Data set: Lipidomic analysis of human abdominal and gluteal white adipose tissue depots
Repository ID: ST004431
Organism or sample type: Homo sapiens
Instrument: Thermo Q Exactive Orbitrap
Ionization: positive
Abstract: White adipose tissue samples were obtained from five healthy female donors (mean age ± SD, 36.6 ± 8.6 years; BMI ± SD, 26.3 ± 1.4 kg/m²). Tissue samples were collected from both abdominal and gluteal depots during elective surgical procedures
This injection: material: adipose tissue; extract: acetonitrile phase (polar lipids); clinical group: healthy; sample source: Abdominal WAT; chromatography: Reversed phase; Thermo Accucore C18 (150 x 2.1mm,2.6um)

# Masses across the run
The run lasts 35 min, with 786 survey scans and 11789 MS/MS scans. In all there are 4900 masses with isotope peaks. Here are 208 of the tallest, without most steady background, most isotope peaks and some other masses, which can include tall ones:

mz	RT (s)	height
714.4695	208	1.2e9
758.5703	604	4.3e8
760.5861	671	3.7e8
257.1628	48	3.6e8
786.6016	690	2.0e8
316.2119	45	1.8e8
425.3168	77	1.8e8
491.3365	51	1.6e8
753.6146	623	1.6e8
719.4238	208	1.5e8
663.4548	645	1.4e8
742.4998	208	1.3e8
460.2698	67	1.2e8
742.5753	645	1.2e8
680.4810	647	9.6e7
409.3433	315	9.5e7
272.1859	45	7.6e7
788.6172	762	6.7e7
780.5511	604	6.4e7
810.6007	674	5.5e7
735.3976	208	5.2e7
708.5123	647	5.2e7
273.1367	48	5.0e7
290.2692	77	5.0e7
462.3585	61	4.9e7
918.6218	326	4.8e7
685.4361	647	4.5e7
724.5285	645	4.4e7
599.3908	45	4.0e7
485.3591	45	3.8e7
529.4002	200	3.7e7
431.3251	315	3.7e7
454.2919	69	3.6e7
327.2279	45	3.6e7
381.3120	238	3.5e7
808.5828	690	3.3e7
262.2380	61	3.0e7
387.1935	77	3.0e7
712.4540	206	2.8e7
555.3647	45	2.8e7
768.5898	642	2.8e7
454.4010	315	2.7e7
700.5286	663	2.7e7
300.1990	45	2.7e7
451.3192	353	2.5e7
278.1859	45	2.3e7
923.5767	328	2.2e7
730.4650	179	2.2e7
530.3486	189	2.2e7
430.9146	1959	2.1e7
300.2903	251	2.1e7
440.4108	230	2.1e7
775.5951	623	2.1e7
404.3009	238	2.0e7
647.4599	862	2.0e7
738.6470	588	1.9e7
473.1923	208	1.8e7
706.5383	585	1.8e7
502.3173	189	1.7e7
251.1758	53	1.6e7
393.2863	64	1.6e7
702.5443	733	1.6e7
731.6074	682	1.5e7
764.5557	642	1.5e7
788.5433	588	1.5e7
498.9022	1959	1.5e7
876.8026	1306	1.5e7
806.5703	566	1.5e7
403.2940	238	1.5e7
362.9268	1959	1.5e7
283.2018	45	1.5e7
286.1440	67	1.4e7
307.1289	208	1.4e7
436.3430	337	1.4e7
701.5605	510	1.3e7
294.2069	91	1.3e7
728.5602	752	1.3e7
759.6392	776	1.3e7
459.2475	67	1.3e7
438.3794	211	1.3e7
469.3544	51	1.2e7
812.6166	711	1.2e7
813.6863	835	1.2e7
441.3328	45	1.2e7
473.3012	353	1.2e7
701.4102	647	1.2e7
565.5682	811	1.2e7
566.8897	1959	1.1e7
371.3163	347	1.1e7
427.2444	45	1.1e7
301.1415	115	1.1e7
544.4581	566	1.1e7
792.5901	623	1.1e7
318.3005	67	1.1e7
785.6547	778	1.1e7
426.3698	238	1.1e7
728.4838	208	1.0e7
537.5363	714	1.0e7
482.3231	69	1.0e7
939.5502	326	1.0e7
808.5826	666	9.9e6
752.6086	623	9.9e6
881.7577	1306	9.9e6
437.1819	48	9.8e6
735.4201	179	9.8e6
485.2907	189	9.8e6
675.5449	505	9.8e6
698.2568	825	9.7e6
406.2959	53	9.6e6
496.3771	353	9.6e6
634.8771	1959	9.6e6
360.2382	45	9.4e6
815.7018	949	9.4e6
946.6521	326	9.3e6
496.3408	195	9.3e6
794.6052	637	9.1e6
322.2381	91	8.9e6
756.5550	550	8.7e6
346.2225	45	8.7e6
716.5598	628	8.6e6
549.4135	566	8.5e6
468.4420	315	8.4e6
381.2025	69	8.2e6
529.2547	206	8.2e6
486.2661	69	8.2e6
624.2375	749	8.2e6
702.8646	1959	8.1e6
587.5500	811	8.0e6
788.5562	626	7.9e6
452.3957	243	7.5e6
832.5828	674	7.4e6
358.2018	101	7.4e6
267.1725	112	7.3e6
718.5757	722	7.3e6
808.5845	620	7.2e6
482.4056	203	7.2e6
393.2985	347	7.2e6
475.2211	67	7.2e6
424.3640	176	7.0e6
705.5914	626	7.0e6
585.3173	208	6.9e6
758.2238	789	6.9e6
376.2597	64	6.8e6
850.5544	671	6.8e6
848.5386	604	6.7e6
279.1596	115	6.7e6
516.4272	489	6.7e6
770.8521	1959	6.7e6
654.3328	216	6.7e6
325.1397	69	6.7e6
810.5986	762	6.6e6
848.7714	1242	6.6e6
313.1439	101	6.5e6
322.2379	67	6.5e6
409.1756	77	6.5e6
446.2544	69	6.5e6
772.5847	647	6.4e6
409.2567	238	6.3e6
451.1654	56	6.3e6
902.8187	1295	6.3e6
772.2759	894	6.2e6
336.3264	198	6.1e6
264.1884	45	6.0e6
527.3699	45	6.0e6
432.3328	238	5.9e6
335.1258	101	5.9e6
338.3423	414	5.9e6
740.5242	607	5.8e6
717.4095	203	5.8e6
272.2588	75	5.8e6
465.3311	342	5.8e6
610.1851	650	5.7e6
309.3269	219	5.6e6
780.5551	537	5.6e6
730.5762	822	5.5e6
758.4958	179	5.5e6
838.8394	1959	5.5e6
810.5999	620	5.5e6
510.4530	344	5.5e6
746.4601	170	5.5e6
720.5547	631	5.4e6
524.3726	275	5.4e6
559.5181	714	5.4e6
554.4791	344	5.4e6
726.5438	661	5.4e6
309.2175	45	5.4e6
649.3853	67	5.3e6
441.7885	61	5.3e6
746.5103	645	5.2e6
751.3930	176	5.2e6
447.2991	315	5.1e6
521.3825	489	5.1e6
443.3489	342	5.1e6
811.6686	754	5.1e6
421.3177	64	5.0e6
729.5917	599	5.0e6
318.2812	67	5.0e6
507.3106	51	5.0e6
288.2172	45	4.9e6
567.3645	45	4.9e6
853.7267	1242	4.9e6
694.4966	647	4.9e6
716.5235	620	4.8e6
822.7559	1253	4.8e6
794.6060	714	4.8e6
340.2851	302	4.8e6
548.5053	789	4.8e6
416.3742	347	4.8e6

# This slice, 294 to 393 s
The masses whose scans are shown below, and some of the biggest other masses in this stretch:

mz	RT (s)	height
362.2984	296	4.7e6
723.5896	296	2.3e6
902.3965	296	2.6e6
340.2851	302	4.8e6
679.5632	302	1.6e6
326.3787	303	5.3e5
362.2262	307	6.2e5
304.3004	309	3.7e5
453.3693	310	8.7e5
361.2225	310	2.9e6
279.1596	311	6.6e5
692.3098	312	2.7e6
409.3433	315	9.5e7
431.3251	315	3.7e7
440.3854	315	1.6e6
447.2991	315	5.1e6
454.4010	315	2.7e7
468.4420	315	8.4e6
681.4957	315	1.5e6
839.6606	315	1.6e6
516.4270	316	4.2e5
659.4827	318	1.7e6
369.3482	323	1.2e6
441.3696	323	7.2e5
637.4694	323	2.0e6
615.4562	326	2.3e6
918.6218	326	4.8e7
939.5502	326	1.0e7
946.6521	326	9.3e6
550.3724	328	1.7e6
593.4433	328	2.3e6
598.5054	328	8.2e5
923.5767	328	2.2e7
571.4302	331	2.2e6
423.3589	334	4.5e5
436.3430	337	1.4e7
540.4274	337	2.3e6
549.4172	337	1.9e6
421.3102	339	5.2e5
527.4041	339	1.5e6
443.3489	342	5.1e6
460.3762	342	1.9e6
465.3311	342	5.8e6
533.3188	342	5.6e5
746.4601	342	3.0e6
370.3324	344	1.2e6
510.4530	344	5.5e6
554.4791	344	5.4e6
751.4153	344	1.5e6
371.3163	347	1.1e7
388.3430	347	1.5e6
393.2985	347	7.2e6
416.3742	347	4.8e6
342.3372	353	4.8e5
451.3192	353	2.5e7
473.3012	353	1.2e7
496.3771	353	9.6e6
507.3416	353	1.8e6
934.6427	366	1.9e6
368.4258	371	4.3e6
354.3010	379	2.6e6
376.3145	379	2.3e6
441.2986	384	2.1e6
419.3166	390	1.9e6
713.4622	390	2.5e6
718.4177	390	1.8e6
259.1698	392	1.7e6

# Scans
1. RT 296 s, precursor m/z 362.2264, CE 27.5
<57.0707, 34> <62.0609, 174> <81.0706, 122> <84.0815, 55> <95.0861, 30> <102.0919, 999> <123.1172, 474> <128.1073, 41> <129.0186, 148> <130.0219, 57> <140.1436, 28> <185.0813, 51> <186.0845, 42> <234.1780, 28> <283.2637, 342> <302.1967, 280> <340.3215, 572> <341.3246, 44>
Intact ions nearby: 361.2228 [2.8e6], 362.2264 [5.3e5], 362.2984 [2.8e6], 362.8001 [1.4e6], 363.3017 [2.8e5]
Ion formula C18H33O7+; adduct and structure open. The selected precursor is its M+1 isotope peak. The spectrum may be mixed.

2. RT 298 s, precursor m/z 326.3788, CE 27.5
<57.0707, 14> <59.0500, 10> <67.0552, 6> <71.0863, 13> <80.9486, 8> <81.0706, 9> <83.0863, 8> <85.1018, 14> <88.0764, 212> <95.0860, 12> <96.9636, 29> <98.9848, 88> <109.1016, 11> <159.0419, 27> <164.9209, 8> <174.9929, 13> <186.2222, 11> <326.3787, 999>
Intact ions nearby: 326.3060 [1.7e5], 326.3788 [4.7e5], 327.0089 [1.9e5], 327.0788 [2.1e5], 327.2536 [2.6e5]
Ion formula probably C22H48N+.

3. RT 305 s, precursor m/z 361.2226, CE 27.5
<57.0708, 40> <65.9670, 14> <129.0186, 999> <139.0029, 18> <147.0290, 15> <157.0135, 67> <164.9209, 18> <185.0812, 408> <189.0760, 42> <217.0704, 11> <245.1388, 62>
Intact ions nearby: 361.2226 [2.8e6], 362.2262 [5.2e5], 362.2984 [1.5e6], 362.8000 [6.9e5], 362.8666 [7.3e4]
Level 2: Tributyl citrate | C18H32O7 | [M+H]+ | CCCCOC(=O)CC(O)(CC(=O)OCCCC)C(=O)OCCCC.
Peak formulas, by exact mass: 57.0708 C4H9+ from *CCCC; 129.0186 C5H5O4+; 157.0135 C6H5O5+; 185.0812 C9H13O4+ loss of C9H20O3

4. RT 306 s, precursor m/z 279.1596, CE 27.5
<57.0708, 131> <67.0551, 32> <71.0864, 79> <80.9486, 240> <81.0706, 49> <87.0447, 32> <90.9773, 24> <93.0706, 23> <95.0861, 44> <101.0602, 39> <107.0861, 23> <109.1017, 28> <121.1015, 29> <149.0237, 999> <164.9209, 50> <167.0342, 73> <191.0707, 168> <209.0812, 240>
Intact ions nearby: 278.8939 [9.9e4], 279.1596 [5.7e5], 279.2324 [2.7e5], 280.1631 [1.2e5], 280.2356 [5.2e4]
Likely formula C16H22O4 ([M+H]+, ion C16H23O4+). Likely class: Benzene and substituted derivatives.
Peak formulas, by exact mass: 57.0708 C4H9+; 71.0864 C5H11+; 81.0706 C6H9+ loss of C10H14O4; 95.0861 C7H11+ loss of C9H12O4; 149.0237 C8H5O3+ loss of C8H18O; 167.0342 C8H7O4+ loss of C8H16; 191.0707 C11H11O3+ loss of C5H12O; 209.0812 C11H13O4+ loss of C5H10
Possible structures for C16H22O4 [M+H]+ (probability): 2-O-pentan-2-yl 1-O-propyl benzene-1,2-dicarboxylate, CCCOC(=O)c1ccccc1C(=O)OC(C)CCC: 0.06; Dibutyl phthalate, CCCCOC(=O)c1ccccc1C(=O)OCCCC: 0.04; Diisobutyl phthalate, CC(C)COC(=O)c1ccccc1C(=O)OCC(C)C: 0.03; not listed: 0.87

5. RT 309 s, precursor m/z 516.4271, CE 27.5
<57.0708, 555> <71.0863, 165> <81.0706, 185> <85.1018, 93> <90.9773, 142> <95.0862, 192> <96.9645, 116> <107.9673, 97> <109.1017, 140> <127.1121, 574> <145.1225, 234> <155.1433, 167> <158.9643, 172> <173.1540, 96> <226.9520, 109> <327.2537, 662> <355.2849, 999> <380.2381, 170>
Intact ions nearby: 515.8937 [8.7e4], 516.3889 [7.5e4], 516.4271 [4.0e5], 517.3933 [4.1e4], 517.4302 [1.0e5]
Likely formula C29H54O6 ([M+NH4]+, ion C29H58NO6+). Likely class: Glycerolipids.
Peak formulas, by exact mass: 57.0708 C4H9+; 71.0863 C5H11+; 81.0706 C6H9+; 85.1018 C6H13+; 95.0862 C7H11+; 109.1017 C8H13+; 127.1121 C8H15O+; 145.1225 C8H17O2+; 155.1433 C10H19O+; 173.1540 C10H21O2+; 327.2537 C19H35O4+ loss of C10H23NO2; 355.2849 C21H39O4+ loss of C8H19NO2

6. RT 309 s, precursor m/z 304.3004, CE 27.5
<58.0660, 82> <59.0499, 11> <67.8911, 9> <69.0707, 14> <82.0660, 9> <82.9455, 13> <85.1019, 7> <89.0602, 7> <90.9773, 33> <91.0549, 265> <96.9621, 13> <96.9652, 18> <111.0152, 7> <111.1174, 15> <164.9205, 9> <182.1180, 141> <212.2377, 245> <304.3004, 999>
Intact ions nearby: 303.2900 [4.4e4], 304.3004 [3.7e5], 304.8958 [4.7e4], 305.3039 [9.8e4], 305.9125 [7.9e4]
[M]+ of C21H38N: Benzododecinium, CCCCCCCCCCCC[N+](C)(C)Cc1ccccc1, or an isomer much like it.
Peak formulas, by exact mass: 58.0660 C3H8N+; 69.0707 C5H9+; 91.0549 C7H7+; 111.1174 C8H15+ loss of C13H23N; 212.2377 C14H30N+ loss of C7H8; 304.3004 precursor

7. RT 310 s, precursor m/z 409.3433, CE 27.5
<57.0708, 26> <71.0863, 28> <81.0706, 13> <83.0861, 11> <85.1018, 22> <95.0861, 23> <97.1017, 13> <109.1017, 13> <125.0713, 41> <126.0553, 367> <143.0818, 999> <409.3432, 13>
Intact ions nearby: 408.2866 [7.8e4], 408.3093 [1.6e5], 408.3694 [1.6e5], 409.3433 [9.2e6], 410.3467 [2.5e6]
Likely formula C24H44N2O3 ([M+H]+, ion C24H45N2O3+).
Peak formulas, by exact mass: 125.0713 C6H9N2O+; 126.0553 C6H8NO2+; 143.0818 C6H11N2O2+; 409.3432 precursor
Possible structures for C24H44N2O3 [M+H]+ (probability): N-[2-(2,5-dioxopyrrolidin-1-yl)ethyl]octadecanamide, CCCCCCCCCCCCCCCCCC(=O)NCCN1C(=O)CCC1=O: 0.49; not listed: 0.51

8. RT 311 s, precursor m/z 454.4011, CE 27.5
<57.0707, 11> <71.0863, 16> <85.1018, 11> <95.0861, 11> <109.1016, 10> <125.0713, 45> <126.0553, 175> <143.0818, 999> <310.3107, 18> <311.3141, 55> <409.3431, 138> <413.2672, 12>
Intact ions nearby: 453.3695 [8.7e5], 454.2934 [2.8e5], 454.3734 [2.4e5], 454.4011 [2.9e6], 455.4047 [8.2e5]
C26H52N3O3+ fits the precursor's mass; [M+H]+ of C26H51N3O3. Structure not assigned.
Peak formulas, by exact mass: 125.0713 C6H9N2O+; 126.0553 C6H8NO2+; 143.0818 C6H11N2O2+; 409.3431 C24H45N2O3+ loss of C2H7N

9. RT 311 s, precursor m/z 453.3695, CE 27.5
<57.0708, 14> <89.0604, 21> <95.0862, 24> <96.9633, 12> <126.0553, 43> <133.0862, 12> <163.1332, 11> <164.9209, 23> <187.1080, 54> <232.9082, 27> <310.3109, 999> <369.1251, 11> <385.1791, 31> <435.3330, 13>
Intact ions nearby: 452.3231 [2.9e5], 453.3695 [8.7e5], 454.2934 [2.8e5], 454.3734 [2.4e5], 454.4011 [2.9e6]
Ion formula C26H49N2O4+; adduct and structure open. This ion alone may not settle the call.
Peak formulas, by exact mass: 126.0553 C6H8NO2+; 187.1080 C8H15N2O3+; 310.3109 C20H40NO+ loss of C6H9NO3

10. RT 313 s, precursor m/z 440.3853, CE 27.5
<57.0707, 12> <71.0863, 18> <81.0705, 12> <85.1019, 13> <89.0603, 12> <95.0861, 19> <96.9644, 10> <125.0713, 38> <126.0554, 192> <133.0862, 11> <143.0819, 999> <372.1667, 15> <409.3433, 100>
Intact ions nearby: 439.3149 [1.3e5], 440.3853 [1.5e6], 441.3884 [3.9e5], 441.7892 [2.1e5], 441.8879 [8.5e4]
Ion C25H50N3O3+; neutral C25H49N3O3, RDBE 3; structure open.
Peak formulas, by exact mass: 126.0554 C6H8NO2+; 143.0819 C6H11N2O2+; 409.3433 C24H45N2O3+ loss of CH5N

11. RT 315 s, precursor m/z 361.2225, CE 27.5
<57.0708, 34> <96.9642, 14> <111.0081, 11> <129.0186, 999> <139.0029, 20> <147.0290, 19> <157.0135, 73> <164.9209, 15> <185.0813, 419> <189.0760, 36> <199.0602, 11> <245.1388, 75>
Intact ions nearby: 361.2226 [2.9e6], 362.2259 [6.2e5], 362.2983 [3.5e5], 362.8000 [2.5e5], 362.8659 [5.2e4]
Level 2: Tributyl citrate | C18H32O7 | [M+H]+ | CCCCOC(=O)CC(O)(CC(=O)OCCCC)C(=O)OCCCC.
Peak formulas, by exact mass: 57.0708 C4H9+ from *CCCC; 111.0081 C5H3O3+; 129.0186 C5H5O4+; 157.0135 C6H5O5+; 185.0813 C9H13O4+ loss of C9H20O3

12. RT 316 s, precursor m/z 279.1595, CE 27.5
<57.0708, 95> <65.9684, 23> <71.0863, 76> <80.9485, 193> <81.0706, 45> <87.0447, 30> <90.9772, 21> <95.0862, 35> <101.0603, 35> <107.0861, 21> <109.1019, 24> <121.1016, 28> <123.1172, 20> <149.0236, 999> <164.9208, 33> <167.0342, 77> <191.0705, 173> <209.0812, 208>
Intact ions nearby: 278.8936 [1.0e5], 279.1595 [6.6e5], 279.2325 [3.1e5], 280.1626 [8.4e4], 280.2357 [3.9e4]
Likely formula C16H22O4 ([M+H]+, ion C16H23O4+).
Peak formulas, by exact mass: 57.0708 C4H9+; 71.0863 C5H11+; 81.0706 C6H9+ loss of C10H14O4; 149.0236 C8H5O3+ loss of C8H18O; 167.0342 C8H7O4+ loss of C8H16; 191.0705 C11H11O3+ loss of C5H12O; 209.0812 C11H13O4+ loss of C5H10
Possible structures for C16H22O4 [M+H]+ (probability): 2-O-pentan-2-yl 1-O-propyl benzene-1,2-dicarboxylate, CCCOC(=O)c1ccccc1C(=O)OC(C)CCC: 0.06; Dibutyl phthalate, CCCCOC(=O)c1ccccc1C(=O)OCCCC: 0.04; Diisobutyl phthalate, CC(C)COC(=O)c1ccccc1C(=O)OCC(C)C: 0.03; not listed: 0.87

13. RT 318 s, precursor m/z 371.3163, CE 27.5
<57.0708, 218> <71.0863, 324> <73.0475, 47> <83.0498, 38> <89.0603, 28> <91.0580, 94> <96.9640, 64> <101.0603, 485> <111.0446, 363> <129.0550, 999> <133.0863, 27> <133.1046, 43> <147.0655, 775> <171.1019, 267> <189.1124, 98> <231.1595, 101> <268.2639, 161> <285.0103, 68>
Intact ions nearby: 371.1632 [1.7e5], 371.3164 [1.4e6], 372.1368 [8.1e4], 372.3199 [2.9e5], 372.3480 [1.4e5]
Tentative: Di(2-ethylhexyl) adipate (C22H42O4, [M+H]+), CCCCC(CC)COC(=O)CCCCC(=O)OCC(CC)CCCC, or a close isomer.
Peak formulas, by exact mass: 57.0708 C4H9+; 71.0863 C5H11+; 101.0603 C5H9O2+; 111.0446 C6H7O2+; 129.0550 C6H9O3+; 147.0655 C6H11O4+

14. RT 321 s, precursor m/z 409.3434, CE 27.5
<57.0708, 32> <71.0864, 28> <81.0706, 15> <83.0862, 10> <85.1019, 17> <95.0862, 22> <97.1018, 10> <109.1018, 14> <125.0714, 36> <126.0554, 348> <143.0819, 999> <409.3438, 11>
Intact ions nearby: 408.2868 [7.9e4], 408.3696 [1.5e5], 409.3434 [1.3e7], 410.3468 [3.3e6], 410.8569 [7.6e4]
Likely formula C24H44N2O3 ([M+H]+, ion C24H45N2O3+).
Peak formulas, by exact mass: 126.0554 C6H8NO2+; 143.0819 C6H11N2O2+; 409.3438 precursor
Possible structures for C24H44N2O3 [M+H]+ (probability): N-[2-(2,5-dioxopyrrolidin-1-yl)ethyl]octadecanamide, CCCCCCCCCCCCCCCCCC(=O)NCCN1C(=O)CCC1=O: 0.49; not listed: 0.51

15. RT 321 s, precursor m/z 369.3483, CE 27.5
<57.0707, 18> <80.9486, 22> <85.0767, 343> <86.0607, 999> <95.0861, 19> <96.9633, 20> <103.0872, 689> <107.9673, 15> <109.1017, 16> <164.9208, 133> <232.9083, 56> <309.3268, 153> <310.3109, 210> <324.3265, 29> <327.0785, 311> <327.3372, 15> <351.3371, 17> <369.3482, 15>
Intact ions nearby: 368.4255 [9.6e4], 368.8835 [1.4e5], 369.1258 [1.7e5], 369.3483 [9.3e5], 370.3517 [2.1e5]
Likely formula C22H44N2O2 ([M+H]+, ion C22H45N2O2+).
Peak formulas, by exact mass: 85.0767 C4H9N2+; 86.0607 C4H8NO+; 103.0872 C4H11N2O+; 309.3268 C20H41N2+ loss of C2H4O2; 310.3109 C20H40NO+ loss of C2H5NO; 369.3482 precursor
Possible structures for C22H44N2O2 [M+H]+ (probability): CCCCCCCCCCCCCCCCCC(=O)NCCNC(C)=O (in silico): 0.17; not listed: 0.83

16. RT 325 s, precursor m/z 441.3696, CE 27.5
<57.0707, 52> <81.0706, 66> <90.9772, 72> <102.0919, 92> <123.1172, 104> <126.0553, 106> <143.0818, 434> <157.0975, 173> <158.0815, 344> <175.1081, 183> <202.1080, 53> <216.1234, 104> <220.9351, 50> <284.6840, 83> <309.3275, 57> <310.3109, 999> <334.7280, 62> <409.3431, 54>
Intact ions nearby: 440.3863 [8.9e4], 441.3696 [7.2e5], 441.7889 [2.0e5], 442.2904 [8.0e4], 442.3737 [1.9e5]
Likely formula C25H48N2O4 ([M+H]+, ion C25H49N2O4+). Likely class: Fatty Acyls.
Peak formulas, by exact mass: 57.0707 C4H9+; 81.0706 C6H9+; 102.0919 C5H12NO+; 123.1172 C9H15+; 126.0553 C6H8NO2+; 143.0818 C6H11N2O2+; 157.0975 C7H13N2O2+; 158.0815 C7H12NO3+; 175.1081 C7H15N2O3+; 202.1080 C9H16NO4+; 216.1234 C10H18NO4+; 309.3275 C20H41N2+ loss of C5H8O4; 310.3109 C20H40NO+ loss of C5H9NO3; 409.3431 C24H45N2O3+ loss of CH4O

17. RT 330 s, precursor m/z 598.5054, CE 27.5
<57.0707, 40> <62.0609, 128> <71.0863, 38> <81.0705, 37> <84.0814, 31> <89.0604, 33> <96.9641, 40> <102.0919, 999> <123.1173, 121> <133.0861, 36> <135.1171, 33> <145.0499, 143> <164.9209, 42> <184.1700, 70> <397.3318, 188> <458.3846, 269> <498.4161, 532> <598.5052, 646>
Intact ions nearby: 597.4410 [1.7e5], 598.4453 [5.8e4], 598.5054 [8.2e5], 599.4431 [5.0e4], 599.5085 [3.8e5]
Ion formula probably C35H68NO6+.
Peak formulas, by exact mass: 57.0707 C4H9+; 62.0609 C2H8NO+; 102.0919 C5H12NO+; 123.1173 C9H15+; 145.0499 C6H9O4+; 184.1700 C11H22NO+; 397.3318 C24H45O4+; 458.3846 C26H52NO5+ loss of C9H16O; 498.4161 C29H56NO5+ loss of C6H12O; 598.5052 precursor

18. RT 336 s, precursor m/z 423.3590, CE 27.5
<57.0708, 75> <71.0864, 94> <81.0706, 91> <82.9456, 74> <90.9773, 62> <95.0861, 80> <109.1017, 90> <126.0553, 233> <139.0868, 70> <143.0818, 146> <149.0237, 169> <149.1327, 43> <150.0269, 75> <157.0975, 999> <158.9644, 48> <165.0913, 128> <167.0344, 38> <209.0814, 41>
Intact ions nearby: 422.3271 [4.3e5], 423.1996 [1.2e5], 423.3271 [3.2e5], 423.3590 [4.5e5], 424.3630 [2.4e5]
Ion formula probably C25H47N2O3+. The spectrum may be mixed.
Peak formulas, by exact mass: 57.0708 C4H9+; 71.0864 C5H11+; 81.0706 C6H9+; 95.0861 C7H11+; 109.1017 C8H13+; 126.0553 C6H8NO2+; 139.0868 C7H11N2O+; 143.0818 C6H11N2O2+; 149.0237 C8H5O3+; 149.1327 C11H17+; 157.0975 C7H13N2O2+; 165.0913 C10H13O2+

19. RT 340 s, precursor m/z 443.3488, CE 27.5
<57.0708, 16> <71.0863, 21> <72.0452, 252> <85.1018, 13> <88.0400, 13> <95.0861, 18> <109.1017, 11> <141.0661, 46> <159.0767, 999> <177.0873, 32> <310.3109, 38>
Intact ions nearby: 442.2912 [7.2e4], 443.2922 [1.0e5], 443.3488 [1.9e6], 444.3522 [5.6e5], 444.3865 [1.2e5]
Level 4: C24H46N2O5 | [M+H]+.
Peak formulas, by exact mass: 72.0452 C3H6NO+; 141.0661 C6H9N2O2+; 159.0767 C6H11N2O3+

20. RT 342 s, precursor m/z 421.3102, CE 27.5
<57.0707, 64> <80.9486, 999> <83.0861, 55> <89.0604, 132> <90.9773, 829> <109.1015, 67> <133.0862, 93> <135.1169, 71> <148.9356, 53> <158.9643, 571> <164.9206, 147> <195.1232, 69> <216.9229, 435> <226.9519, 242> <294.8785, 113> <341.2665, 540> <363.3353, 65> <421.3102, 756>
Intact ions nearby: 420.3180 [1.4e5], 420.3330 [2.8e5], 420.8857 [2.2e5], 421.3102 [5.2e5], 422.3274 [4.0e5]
Small ions: 135.1169 C10H15+, 133.0862 C6H13O3+, 109.1015 C8H13+, 89.0604 C4H9O2+, 83.0861 C6H11+.

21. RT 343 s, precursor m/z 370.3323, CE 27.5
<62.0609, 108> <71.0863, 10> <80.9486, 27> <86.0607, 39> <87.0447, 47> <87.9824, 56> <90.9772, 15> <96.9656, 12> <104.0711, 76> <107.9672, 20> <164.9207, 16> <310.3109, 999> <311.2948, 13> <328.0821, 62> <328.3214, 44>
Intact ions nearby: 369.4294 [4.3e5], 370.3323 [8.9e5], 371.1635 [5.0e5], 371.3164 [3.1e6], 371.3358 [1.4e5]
Likely formula C22H43NO3 ([M+H]+, ion C22H44NO3+).
Peak formulas, by exact mass: 62.0609 C2H8NO+; 87.0447 C4H7O2+; 104.0711 C4H10NO2+; 310.3109 C20H40NO+ loss of C2H4O2
Possible structures for C22H43NO3 [M+H]+ (probability): 2-(octadecanoylamino)ethyl acetate, CCCCCCCCCCCCCCCCCC(=O)NCCOC(C)=O: 0.21; not listed: 0.79

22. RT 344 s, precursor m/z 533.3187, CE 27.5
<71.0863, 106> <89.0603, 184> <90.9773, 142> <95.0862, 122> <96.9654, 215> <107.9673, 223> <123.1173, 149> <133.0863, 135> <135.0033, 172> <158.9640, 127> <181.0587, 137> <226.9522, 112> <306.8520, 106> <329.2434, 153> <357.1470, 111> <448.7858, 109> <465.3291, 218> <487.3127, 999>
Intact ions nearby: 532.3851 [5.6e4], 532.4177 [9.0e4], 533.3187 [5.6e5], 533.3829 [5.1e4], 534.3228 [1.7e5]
Small ions: 133.0863 C6H13O3+, 123.1173 C9H15+, 95.0862 C7H11+, 89.0603 C4H9O2+, 71.0863 C5H11+. Possible markers: 89.0603 (polyethylene glycol unit).

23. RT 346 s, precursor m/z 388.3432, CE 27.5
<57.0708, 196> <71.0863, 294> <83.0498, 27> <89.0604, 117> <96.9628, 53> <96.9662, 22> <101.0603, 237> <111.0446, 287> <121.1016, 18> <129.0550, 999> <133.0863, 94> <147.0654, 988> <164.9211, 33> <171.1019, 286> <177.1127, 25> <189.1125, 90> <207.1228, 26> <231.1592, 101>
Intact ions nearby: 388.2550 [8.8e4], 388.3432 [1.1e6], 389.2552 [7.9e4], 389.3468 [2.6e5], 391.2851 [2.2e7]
This mass peaks at the same time as that of scan 13, and together they fit one molecule, C22H42O4, as [M+H]+ there and [M+NH4]+ here. [M+NH4]+ of C22H42O4: Di(2-ethylhexyl) adipate, CCCCC(CC)COC(=O)CCCCC(=O)OCC(CC)CCCC.
Peak formulas, by exact mass: 57.0708 C4H9+ from *CCCC; 71.0863 C5H11+; 101.0603 C5H9O2+; 111.0446 C6H7O2+; 129.0550 C6H9O3+; 147.0654 C6H11O4+; 171.1019 C9H15O3+; 189.1125 C9H17O4+ loss of C13H29N; 231.1592 C12H23O4+ loss of C10H23N
Possible structures for C22H42O4 [M+NH4]+ (probability): Di(2-ethylhexyl) adipate, CCCCC(CC)COC(=O)CCCCC(=O)OCC(CC)CCCC: 0.91; not listed: 0.09

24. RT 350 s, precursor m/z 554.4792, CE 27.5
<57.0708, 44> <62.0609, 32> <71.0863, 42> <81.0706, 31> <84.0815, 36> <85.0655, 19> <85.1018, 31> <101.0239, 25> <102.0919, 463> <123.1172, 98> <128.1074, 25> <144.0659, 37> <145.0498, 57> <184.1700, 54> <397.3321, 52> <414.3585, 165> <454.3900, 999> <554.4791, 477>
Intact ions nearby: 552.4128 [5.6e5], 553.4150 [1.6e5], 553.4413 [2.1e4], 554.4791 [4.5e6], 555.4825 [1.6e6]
Ion formula C33H64NO5+; adduct and structure open.
Peak formulas, by exact mass: 57.0708 C4H9+; 71.0863 C5H11+; 102.0919 C5H12NO+; 123.1172 C9H15+; 145.0498 C6H9O4+; 184.1700 C11H22NO+; 397.3321 C24H45O4+ loss of C9H19NO; 414.3585 C24H48NO4+ loss of C9H16O; 454.3900 C27H52NO4+ loss of C6H12O; 554.4791 precursor

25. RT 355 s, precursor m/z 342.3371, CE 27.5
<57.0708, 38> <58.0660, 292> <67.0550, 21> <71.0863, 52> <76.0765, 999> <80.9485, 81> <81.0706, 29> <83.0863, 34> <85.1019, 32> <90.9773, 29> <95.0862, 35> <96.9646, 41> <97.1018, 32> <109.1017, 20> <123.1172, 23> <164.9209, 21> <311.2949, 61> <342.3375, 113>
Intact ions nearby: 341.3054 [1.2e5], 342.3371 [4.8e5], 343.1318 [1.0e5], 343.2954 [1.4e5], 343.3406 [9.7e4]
Likely formula C21H43NO2 ([M+H]+, ion C21H44NO2+).
Peak formulas, by exact mass: 58.0660 C3H8N+; 71.0863 C5H11+; 76.0765 C3H10NO+; 311.2949 C20H39O2+ loss of CH5N; 342.3375 precursor
Possible structures for C21H43NO2 [M+H]+ (probability): N-(2-hydroxypropyl)octadecanamide, CCCCCCCCCCCCCCCCCC(=O)NCC(C)O: 0.48; not listed: 0.52

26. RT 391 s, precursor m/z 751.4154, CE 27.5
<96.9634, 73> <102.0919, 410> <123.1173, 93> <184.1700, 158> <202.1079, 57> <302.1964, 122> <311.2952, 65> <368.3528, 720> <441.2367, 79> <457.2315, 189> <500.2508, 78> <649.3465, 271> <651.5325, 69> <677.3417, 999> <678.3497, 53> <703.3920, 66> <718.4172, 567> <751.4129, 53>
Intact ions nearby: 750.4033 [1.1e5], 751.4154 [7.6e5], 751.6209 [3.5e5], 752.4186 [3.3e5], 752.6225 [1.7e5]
Level 4: C39H55FN8O4S | [M+H]+.
Peak formulas, by exact mass: 102.0919 C5H12NO+; 123.1173 C9H15+; 184.1700 C11H22NO+; 311.2952 C20H39O2+; 677.3417 C35H46FN8O3S+ loss of C4H10O; 751.4129 precursor

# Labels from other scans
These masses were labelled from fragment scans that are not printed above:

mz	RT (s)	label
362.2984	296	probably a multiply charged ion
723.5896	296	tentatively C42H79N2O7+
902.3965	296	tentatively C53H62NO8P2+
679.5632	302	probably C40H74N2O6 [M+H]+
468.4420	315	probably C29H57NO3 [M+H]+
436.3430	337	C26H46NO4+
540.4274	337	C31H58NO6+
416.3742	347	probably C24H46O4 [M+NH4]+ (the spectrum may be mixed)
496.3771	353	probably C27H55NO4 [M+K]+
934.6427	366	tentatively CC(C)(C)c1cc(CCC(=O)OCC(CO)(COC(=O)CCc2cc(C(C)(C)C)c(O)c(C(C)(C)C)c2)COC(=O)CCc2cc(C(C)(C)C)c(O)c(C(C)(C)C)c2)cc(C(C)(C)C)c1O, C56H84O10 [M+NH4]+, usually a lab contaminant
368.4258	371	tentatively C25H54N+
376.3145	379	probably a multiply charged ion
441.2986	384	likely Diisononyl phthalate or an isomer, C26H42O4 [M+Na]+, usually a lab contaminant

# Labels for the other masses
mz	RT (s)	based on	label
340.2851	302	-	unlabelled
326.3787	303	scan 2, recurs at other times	tentatively C22H48N+ (perhaps background, or a peak's tail)
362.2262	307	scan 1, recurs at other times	perhaps an isotope peak of C18H33O7+ (perhaps background, or a peak's tail)
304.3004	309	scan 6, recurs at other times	Benzododecinium or an isomer, C21H38N [M]+, usually a lab contaminant (perhaps background, or a peak's tail)
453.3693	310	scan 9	probably C26H49N2O4+
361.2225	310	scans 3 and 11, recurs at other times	putatively Tributyl citrate, C18H32O7 [M+H]+, usually a lab contaminant (perhaps background, or a peak's tail)
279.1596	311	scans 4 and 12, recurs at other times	probably C16H22O4 [M+H]+ (perhaps background, or a peak's tail)
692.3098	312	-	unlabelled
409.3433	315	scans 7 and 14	probably C24H44N2O3 [M+H]+
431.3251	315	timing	probably [M+Na]+ of the molecule that gives 409.3433 (C24H44N2O3)
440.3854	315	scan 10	C25H50N3O3+
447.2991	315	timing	probably [M+K]+ of the molecule that gives 409.3433 (C24H44N2O3)
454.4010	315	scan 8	probably C26H51N3O3 [M+H]+
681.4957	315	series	likely an ethoxylated polymer, one of a series 44.026 Da apart in neutral mass
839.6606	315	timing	probably [2M+Na]+ of the molecule that gives 409.3433 (C24H44N2O3)
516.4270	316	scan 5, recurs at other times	probably C29H54O6 [M+NH4]+ (perhaps background, or a peak's tail)
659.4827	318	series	likely an ethoxylated polymer, one of a series 44.026 Da apart in neutral mass
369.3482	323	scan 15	probably C22H44N2O2 [M+H]+
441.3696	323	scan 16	probably C25H48N2O4 [M+H]+
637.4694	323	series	likely an ethoxylated polymer, one of a series 44.026 Da apart in neutral mass
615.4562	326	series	likely an ethoxylated polymer, one of a series 44.026 Da apart in neutral mass
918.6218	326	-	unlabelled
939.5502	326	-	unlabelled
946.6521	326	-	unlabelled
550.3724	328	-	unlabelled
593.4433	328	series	likely an ethoxylated polymer, one of a series 44.026 Da apart in neutral mass
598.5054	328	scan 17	tentatively C35H68NO6+
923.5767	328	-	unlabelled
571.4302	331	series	likely an ethoxylated polymer, one of a series 44.026 Da apart in neutral mass
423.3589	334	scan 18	tentatively C25H47N2O3+ (the spectrum may be mixed)
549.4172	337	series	likely an ethoxylated polymer, one of a series 44.026 Da apart in neutral mass
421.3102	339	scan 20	unlabelled
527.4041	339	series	likely an ethoxylated polymer, one of a series 44.026 Da apart in neutral mass
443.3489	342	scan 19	probably C24H46N2O5 [M+H]+
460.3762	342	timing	probably [M+NH4]+ of the molecule that gives 443.3489 (C24H46N2O5)
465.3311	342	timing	probably [M+Na]+ of the molecule that gives 443.3489 (C24H46N2O5)
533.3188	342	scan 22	unlabelled
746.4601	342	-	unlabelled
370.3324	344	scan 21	probably C22H43NO3 [M+H]+
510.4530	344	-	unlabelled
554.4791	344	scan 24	C33H64NO5+
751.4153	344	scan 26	probably C39H55FN8O4S [M+H]+
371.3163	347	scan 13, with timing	probably [M+H]+ of the molecule that gives 388.3430 (Di(2-ethylhexyl) adipate), usually a lab contaminant
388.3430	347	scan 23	Di(2-ethylhexyl) adipate, C22H42O4 [M+NH4]+, usually a lab contaminant
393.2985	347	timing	probably [M+Na]+ of the molecule that gives 388.3430 (Di(2-ethylhexyl) adipate), usually a lab contaminant
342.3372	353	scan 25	probably C21H43NO2 [M+H]+
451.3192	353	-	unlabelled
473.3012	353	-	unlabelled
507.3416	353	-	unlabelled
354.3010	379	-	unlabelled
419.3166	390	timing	probably [M+H]+ of the molecule that gives 441.2986 (likely Diisononyl phthalate or an isomer), usually a lab contaminant
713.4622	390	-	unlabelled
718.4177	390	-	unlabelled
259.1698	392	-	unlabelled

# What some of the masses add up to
- At 315 s, 4 masses probably come from one molecule, C24H44N2O3: 409.3433 [M+H]+, 431.3251 [M+Na]+, 447.2991 [M+K]+ and 839.6606 [2M+Na]+.
- At 342 s, 3 masses probably come from one molecule, C24H46N2O5: 443.3489 [M+H]+, 465.3311 [M+Na]+ and 460.3762 [M+NH4]+.
- At 347 s, 3 masses probably come from one molecule, Di(2-ethylhexyl) adipate (C22H42O4), usually a lab contaminant: 388.3430 [M+NH4]+, 371.3163 [M+H]+ and 393.2985 [M+Na]+.
- At 384 s, 2 masses probably come from one molecule, likely Diisononyl phthalate or an isomer (C26H42O4), usually a lab contaminant: 441.2986 [M+Na]+ and 419.3166 [M+H]+.